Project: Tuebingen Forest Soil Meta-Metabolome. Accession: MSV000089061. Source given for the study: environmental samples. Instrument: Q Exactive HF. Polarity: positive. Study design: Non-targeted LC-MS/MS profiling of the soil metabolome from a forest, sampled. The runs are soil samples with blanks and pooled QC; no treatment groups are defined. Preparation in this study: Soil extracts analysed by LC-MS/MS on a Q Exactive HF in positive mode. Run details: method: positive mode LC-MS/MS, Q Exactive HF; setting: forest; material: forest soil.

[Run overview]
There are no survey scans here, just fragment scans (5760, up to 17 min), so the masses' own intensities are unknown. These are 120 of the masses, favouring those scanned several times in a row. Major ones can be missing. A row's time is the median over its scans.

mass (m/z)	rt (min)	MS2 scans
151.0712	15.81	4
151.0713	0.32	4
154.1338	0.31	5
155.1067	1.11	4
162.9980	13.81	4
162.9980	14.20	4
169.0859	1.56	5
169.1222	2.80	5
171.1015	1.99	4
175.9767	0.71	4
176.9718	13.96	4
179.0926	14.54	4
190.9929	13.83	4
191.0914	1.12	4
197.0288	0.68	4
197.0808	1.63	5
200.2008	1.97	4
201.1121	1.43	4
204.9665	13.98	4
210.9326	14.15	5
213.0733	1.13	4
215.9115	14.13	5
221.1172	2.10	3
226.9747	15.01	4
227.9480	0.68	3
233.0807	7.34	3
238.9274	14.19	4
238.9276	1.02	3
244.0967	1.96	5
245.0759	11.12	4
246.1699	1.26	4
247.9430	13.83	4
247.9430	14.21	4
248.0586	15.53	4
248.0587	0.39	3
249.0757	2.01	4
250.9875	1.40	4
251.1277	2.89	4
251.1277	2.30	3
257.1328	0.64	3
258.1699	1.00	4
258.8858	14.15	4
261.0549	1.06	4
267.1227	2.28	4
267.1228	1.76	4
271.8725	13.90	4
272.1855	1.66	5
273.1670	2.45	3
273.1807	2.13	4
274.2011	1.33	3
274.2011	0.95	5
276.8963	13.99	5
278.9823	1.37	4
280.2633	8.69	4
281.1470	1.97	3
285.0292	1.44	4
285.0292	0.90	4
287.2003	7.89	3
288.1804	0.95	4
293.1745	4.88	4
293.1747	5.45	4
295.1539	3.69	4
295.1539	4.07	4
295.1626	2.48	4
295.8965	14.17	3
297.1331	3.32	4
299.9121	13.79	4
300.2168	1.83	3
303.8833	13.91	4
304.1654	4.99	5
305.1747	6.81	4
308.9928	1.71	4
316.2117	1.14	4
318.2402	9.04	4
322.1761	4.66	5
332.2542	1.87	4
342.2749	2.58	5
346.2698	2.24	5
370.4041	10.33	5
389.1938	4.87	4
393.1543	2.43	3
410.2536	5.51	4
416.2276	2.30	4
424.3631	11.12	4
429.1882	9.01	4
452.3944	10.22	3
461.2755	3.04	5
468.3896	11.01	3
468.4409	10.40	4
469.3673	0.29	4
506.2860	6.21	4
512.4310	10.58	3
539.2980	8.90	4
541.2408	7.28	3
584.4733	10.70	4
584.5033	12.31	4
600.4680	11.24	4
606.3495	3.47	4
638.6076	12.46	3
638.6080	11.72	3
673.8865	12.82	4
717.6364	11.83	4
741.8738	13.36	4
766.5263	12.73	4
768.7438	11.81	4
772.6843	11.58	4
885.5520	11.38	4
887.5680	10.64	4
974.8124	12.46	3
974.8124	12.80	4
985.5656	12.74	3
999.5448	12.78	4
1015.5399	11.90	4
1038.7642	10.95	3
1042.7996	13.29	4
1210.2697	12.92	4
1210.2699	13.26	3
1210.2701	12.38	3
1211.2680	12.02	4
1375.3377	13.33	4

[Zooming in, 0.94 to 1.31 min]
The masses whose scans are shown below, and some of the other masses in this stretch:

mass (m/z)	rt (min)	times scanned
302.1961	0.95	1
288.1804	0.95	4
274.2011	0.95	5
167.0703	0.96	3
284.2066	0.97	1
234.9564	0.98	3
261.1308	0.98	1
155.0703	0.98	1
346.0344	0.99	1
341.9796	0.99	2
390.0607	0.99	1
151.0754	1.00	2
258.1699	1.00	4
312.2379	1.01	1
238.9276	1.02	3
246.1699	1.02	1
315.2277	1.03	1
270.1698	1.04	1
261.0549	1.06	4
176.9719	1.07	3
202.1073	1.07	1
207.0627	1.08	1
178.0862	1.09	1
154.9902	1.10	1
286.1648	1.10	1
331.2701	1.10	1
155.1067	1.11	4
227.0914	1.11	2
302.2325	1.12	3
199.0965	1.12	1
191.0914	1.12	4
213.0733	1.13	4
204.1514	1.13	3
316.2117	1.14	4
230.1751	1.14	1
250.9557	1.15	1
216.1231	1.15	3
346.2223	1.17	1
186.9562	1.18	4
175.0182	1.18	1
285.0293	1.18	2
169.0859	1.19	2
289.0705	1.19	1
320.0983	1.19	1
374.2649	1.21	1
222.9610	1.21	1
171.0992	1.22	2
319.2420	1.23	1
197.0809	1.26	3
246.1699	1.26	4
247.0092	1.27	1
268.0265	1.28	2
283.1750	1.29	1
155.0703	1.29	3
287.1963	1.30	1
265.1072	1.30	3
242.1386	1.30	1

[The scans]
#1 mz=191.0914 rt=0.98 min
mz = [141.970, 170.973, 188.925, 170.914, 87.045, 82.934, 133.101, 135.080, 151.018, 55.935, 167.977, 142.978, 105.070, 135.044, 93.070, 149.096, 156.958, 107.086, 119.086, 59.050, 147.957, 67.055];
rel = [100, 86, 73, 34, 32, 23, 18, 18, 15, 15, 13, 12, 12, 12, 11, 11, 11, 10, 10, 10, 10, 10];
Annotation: Best ion formula, uncertain: C8H15O5+. This spectrum alone may not be enough to confirm it. Much of the strong signal is not assigned to this ion.

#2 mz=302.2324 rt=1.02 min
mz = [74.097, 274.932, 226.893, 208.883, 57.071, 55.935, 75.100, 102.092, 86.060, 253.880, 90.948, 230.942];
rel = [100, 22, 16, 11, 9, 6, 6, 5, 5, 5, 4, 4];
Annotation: The ion is C16H32NO4+.
Peaks: m/z 102.092 C5H12NO+; m/z 86.060 C4H8NO+; m/z 74.097 C4H12N+; m/z 57.071 C4H9+

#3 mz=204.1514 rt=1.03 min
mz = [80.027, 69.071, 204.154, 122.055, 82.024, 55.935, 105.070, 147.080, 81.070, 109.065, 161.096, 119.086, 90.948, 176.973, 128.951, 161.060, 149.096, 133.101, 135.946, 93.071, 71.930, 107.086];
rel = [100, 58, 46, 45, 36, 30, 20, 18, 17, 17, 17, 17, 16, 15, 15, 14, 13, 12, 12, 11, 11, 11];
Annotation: Small ions: 119.086 C9H11+, 107.086 C8H11+, 105.070 C8H9+, 93.071 C7H9+, 81.070 C6H9+, 69.071 C5H9+.

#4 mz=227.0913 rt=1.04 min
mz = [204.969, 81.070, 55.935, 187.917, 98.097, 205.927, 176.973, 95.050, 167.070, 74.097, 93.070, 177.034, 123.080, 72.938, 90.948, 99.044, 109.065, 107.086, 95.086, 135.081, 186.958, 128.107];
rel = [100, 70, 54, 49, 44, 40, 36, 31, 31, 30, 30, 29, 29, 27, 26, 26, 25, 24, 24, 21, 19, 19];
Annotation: Likely formula C11H14O5 ([M+H]+, ion C11H15O5+).

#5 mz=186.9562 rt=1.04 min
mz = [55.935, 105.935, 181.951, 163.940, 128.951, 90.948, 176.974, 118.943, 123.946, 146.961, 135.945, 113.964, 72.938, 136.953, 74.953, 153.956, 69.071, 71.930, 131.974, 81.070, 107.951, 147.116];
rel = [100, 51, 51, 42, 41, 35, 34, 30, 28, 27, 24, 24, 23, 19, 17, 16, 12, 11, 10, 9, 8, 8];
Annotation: Likely inorganic or metal-containing ion.

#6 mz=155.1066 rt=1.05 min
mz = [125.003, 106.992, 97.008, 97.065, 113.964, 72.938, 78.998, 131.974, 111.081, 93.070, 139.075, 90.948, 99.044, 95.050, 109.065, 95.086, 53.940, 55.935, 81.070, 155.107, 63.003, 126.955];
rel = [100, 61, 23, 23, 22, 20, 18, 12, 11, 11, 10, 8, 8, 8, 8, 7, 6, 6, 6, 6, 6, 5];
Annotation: Likely formula C9H14O2 ([M+H]+, ion C9H15O2+). Much of the strong signal is not assigned to this ion.

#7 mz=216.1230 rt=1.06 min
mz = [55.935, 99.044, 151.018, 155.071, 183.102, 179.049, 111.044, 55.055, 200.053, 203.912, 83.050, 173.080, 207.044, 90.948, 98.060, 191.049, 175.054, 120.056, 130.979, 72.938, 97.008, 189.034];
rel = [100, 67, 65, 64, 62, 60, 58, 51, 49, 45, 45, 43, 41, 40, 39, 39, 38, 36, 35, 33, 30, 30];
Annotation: The ion is C10H18NO4+. Much of the strong signal is not assigned to this ion.

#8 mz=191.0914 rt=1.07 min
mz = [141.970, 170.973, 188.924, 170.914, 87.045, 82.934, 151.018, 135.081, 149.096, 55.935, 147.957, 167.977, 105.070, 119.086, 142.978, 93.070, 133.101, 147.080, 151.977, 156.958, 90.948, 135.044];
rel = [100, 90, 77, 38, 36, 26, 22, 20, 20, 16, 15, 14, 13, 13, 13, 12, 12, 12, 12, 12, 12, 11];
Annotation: Best ion formula, uncertain: C8H15O5+. This spectrum alone may not be enough to confirm it. Much of the strong signal is not assigned to this ion.

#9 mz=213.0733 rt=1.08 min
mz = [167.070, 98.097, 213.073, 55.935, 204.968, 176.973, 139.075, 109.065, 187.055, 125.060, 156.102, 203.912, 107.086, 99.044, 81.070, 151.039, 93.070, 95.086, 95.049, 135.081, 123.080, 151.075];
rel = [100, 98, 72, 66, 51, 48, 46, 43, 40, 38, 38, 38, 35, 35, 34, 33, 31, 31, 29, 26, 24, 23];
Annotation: Best ion formula, uncertain: C8H14NaO5+. This spectrum alone may not be enough to confirm it.

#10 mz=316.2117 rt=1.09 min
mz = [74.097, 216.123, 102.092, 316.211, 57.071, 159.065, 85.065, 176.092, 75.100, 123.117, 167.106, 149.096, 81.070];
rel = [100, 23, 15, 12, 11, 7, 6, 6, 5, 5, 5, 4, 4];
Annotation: Likely formula C16H29NO5 ([M+H]+, ion C16H30NO5+).
Possible structures for C16H29NO5 [M+H]+ (probability): 45% COC(=O)CCC(=O)OCCN1C(C)(C)CC(O)CC1(C)C; 14% C=C(CC(=O)OC)OOCCN1C(C)(C)CC(O)CC1(C)C; 3% CC1(C)CC(O)CC(C)(C)N1CCOC(=O)CCCC(=O)O (in silico); 38% none of these
Peaks: m/z 316.211 C16H30NO5+ precursor; m/z 216.123 C10H18NO4+; m/z 176.092 C7H14NO4+; m/z 167.106 C10H15O2+; m/z 159.065 C7H11O4+; m/z 123.117 C9H15+; m/z 102.092 C5H12NO+; m/z 85.065 C5H9O+; m/z 81.070 C6H9+; m/z 74.097 C4H12N+; m/z 57.071 C4H9+

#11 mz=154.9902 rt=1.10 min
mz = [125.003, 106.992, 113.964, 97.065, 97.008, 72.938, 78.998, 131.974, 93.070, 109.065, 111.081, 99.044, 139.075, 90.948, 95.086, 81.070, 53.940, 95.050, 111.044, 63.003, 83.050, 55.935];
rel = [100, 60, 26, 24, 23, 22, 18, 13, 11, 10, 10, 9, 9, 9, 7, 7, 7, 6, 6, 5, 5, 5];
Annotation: Reads as iron adduct ion (FeC4H7N2O+). This scan alone may not settle the call.

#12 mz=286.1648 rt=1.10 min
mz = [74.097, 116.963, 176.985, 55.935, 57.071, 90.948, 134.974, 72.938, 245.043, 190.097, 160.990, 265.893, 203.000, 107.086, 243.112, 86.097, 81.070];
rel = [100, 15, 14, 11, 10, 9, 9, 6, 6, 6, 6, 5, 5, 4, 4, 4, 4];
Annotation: Best ion formula, uncertain: C14H24NO5+.
Peaks: m/z 107.086 C8H11+; m/z 86.097 C5H12N+; m/z 81.070 C6H9+; m/z 74.097 C4H12N+; m/z 57.071 C4H9+

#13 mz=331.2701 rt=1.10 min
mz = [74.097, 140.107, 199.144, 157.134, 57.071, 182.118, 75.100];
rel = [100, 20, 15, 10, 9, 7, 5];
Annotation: Small ions: 157.134 C8H17N2O+, 140.107 C8H14NO+, 74.097 C4H12N+. Tentative formulas, best first: C16H35N4O3+ 0.40.

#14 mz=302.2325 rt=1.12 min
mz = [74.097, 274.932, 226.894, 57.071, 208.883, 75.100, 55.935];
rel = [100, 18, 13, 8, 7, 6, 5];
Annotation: The ion is C16H32NO4+.
Peaks: m/z 74.097 C4H12N+; m/z 57.071 C4H9+

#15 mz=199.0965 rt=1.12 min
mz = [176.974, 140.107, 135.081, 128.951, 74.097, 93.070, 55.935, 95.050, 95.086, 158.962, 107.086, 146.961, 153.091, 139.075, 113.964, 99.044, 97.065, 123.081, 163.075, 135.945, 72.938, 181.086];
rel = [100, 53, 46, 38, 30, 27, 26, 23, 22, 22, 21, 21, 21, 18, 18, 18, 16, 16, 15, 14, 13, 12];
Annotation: The ion is C10H15O4+. Much of the strong signal is not assigned to this ion.

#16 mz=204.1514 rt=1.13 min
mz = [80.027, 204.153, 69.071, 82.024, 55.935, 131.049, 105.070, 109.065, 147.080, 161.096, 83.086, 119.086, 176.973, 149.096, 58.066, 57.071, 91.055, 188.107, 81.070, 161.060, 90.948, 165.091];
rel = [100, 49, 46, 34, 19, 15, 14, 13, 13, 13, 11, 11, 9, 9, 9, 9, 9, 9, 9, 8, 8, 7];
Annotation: Small ions: 119.086 C9H11+, 105.070 C8H9+, 91.055 C7H7+, 83.086 C6H11+, 81.070 C6H9+, 69.071 C5H9+, 58.066 C3H8N+.

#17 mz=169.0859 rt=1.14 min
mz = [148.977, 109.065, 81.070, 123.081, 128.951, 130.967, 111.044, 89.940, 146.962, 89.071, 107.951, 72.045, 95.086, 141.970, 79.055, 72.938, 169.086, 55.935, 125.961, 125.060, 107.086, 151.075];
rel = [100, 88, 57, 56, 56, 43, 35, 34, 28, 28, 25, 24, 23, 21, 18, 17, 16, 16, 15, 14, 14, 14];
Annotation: Likely formula C9H12O3 ([M+H]+, ion C9H13O3+). Much of the strong signal is not assigned to this ion.

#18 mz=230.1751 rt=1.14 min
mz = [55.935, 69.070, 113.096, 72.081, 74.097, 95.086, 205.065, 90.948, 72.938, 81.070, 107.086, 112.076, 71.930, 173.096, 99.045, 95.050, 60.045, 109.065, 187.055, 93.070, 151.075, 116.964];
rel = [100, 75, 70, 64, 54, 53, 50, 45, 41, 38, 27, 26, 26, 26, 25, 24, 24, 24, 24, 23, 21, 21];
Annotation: Best ion formula, uncertain: C12H24NO3+.
Peaks: m/z 113.096 C7H13O+; m/z 109.065 C7H9O+; m/z 107.086 C8H11+; m/z 99.045 C5H7O2+; m/z 95.086 C7H11+; m/z 95.050 C6H7O+; m/z 93.070 C7H9+; m/z 81.070 C6H9+; m/z 69.070 C5H9+

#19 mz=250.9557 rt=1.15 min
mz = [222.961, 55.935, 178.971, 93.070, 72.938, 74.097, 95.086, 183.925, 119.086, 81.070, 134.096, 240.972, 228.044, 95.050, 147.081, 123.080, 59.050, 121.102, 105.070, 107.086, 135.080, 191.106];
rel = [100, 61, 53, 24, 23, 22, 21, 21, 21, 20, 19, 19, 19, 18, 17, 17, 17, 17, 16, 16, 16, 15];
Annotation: Likely inorganic or metal-containing ion. This scan alone may not settle the call.

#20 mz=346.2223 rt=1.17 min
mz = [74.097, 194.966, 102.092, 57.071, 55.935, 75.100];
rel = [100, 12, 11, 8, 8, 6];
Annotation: Likely formula C17H31NO6 ([M+H]+, ion C17H32NO6+).
Possible structures (probability): 5% CC(C)CNC(=O)C=CCCC(C)OC1CC(O)C(O)C(CO)O1 as [M+H]+; 4% CC(C)CNC(=O)C=CCCC(C)OC1OC(CO)C(O)CC1O as [M+H]+; 3% CCC(C)(O)CC(C)C=CC1OC2C(C)OC(=O)C2C(O)C1O as [M+NH4]+; 88% none of these
Peaks: m/z 102.092 C5H12NO+; m/z 74.097 C4H12N+; m/z 57.071 C4H9+

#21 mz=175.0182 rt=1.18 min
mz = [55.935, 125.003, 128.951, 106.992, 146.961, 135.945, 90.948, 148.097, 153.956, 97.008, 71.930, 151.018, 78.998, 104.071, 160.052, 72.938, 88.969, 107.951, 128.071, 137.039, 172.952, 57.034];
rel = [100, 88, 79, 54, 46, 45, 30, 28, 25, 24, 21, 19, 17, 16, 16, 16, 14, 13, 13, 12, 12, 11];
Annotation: Unknown.

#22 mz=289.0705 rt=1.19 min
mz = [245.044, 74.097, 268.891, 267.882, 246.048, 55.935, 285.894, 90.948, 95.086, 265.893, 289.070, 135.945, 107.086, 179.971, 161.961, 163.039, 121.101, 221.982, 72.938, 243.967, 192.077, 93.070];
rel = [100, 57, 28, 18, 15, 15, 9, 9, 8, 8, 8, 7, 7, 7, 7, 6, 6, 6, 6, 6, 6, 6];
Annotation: Best ion formula, uncertain: C15H13O6+. Much of the strong signal is not assigned to this ion.

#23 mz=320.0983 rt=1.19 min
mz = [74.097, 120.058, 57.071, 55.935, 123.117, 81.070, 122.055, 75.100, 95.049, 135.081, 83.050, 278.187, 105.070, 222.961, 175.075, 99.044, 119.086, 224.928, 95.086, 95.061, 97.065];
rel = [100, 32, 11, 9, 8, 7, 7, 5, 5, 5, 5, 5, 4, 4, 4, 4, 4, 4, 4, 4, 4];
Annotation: Small ions: 81.070 C6H9+, 74.097 C4H12N+. Tentative formulas, best first: C13H22NO4S2+ 0.23; C12H18NO9+ 0.18.

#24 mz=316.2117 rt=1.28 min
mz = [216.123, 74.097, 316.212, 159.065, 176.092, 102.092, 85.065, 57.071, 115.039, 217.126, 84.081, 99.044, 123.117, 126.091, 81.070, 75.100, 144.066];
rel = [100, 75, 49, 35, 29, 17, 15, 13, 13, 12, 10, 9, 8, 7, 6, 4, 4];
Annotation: [M+H]+ of C16H29NO5; best candidate, uncertain: COC(=O)CCC(=O)OCCN1C(C)(C)CC(O)CC1(C)C.
Possible structures for C16H29NO5 [M+H]+ (probability): 61% COC(=O)CCC(=O)OCCN1C(C)(C)CC(O)CC1(C)C; 6% C=C(CC(=O)OC)OOCCN1C(C)(C)CC(O)CC1(C)C; 3% COC(=O)CCC(=O)OCCN1C(C)(C)CCC(O)C1(C)C; 30% none of these
Peaks: m/z 316.212 C16H30NO5+ precursor; m/z 216.123 C10H18NO4+; m/z 176.092 C7H14NO4+; m/z 159.065 C7H11O4+; m/z 144.066 C6H10NO3+; m/z 126.091 C7H12NO+; m/z 123.117 C9H15+; m/z 115.039 C5H7O3+; m/z 102.092 C5H12NO+; m/z 99.044 C5H7O2+; m/z 85.065 C5H9O+; m/z 84.081 C5H10N+; m/z 81.070 C6H9+; m/z 74.097 C4H12N+; m/z 57.071 C4H9+

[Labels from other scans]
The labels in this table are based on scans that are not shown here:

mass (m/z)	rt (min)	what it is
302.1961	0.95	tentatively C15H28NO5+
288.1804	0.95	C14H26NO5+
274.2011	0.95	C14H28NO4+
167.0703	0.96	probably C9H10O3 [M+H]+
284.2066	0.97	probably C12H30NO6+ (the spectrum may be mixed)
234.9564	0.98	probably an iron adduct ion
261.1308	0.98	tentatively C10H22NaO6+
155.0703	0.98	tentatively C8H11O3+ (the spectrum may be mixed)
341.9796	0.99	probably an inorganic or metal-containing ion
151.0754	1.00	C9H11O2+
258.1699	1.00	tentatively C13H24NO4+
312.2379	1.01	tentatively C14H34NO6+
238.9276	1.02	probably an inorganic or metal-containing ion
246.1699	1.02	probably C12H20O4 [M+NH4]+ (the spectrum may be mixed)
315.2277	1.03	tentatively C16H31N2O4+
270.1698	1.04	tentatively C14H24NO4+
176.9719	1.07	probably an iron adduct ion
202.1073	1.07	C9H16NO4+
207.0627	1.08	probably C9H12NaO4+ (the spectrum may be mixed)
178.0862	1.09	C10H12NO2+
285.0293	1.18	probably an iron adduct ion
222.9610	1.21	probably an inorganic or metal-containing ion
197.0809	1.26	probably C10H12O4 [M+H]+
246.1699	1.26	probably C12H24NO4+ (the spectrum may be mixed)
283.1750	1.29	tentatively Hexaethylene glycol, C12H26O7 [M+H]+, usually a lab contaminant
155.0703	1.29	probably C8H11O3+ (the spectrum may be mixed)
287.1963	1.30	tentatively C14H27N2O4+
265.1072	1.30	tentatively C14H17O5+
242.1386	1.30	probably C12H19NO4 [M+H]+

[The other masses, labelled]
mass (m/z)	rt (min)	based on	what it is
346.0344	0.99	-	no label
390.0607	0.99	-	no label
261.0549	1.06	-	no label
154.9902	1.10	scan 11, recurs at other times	probably an iron adduct ion (perhaps background, or a peak's tail)
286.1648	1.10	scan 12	tentatively C14H24NO5+
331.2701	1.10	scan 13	no label
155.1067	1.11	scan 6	probably C9H14O2 [M+H]+ (the spectrum may be mixed)
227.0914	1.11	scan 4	probably C11H14O5 [M+H]+
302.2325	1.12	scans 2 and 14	C16H32NO4+
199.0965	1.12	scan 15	probably C10H15O4+ (the spectrum may be mixed)
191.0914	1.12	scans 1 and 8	tentatively C8H15O5+ (the spectrum may be mixed)
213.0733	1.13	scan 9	tentatively C8H14NaO5+
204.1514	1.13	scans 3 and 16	no label
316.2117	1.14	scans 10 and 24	tentatively COC(=O)CCC(=O)OCCN1C(C)(C)CC(O)CC1(C)C, C16H29NO5 [M+H]+, usually a lab contaminant
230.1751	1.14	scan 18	tentatively C12H24NO3+
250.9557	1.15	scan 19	probably an inorganic or metal-containing ion
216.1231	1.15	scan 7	probably C10H18NO4+ (the spectrum may be mixed)
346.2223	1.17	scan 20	probably C17H31NO6 [M+H]+
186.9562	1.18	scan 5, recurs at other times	probably an inorganic or metal-containing ion (perhaps background, or a peak's tail)
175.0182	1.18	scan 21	no label
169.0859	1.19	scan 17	probably C9H12O3 [M+H]+ (the spectrum may be mixed)
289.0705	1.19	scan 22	tentatively C15H13O6+ (the spectrum may be mixed)
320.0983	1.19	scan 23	no label
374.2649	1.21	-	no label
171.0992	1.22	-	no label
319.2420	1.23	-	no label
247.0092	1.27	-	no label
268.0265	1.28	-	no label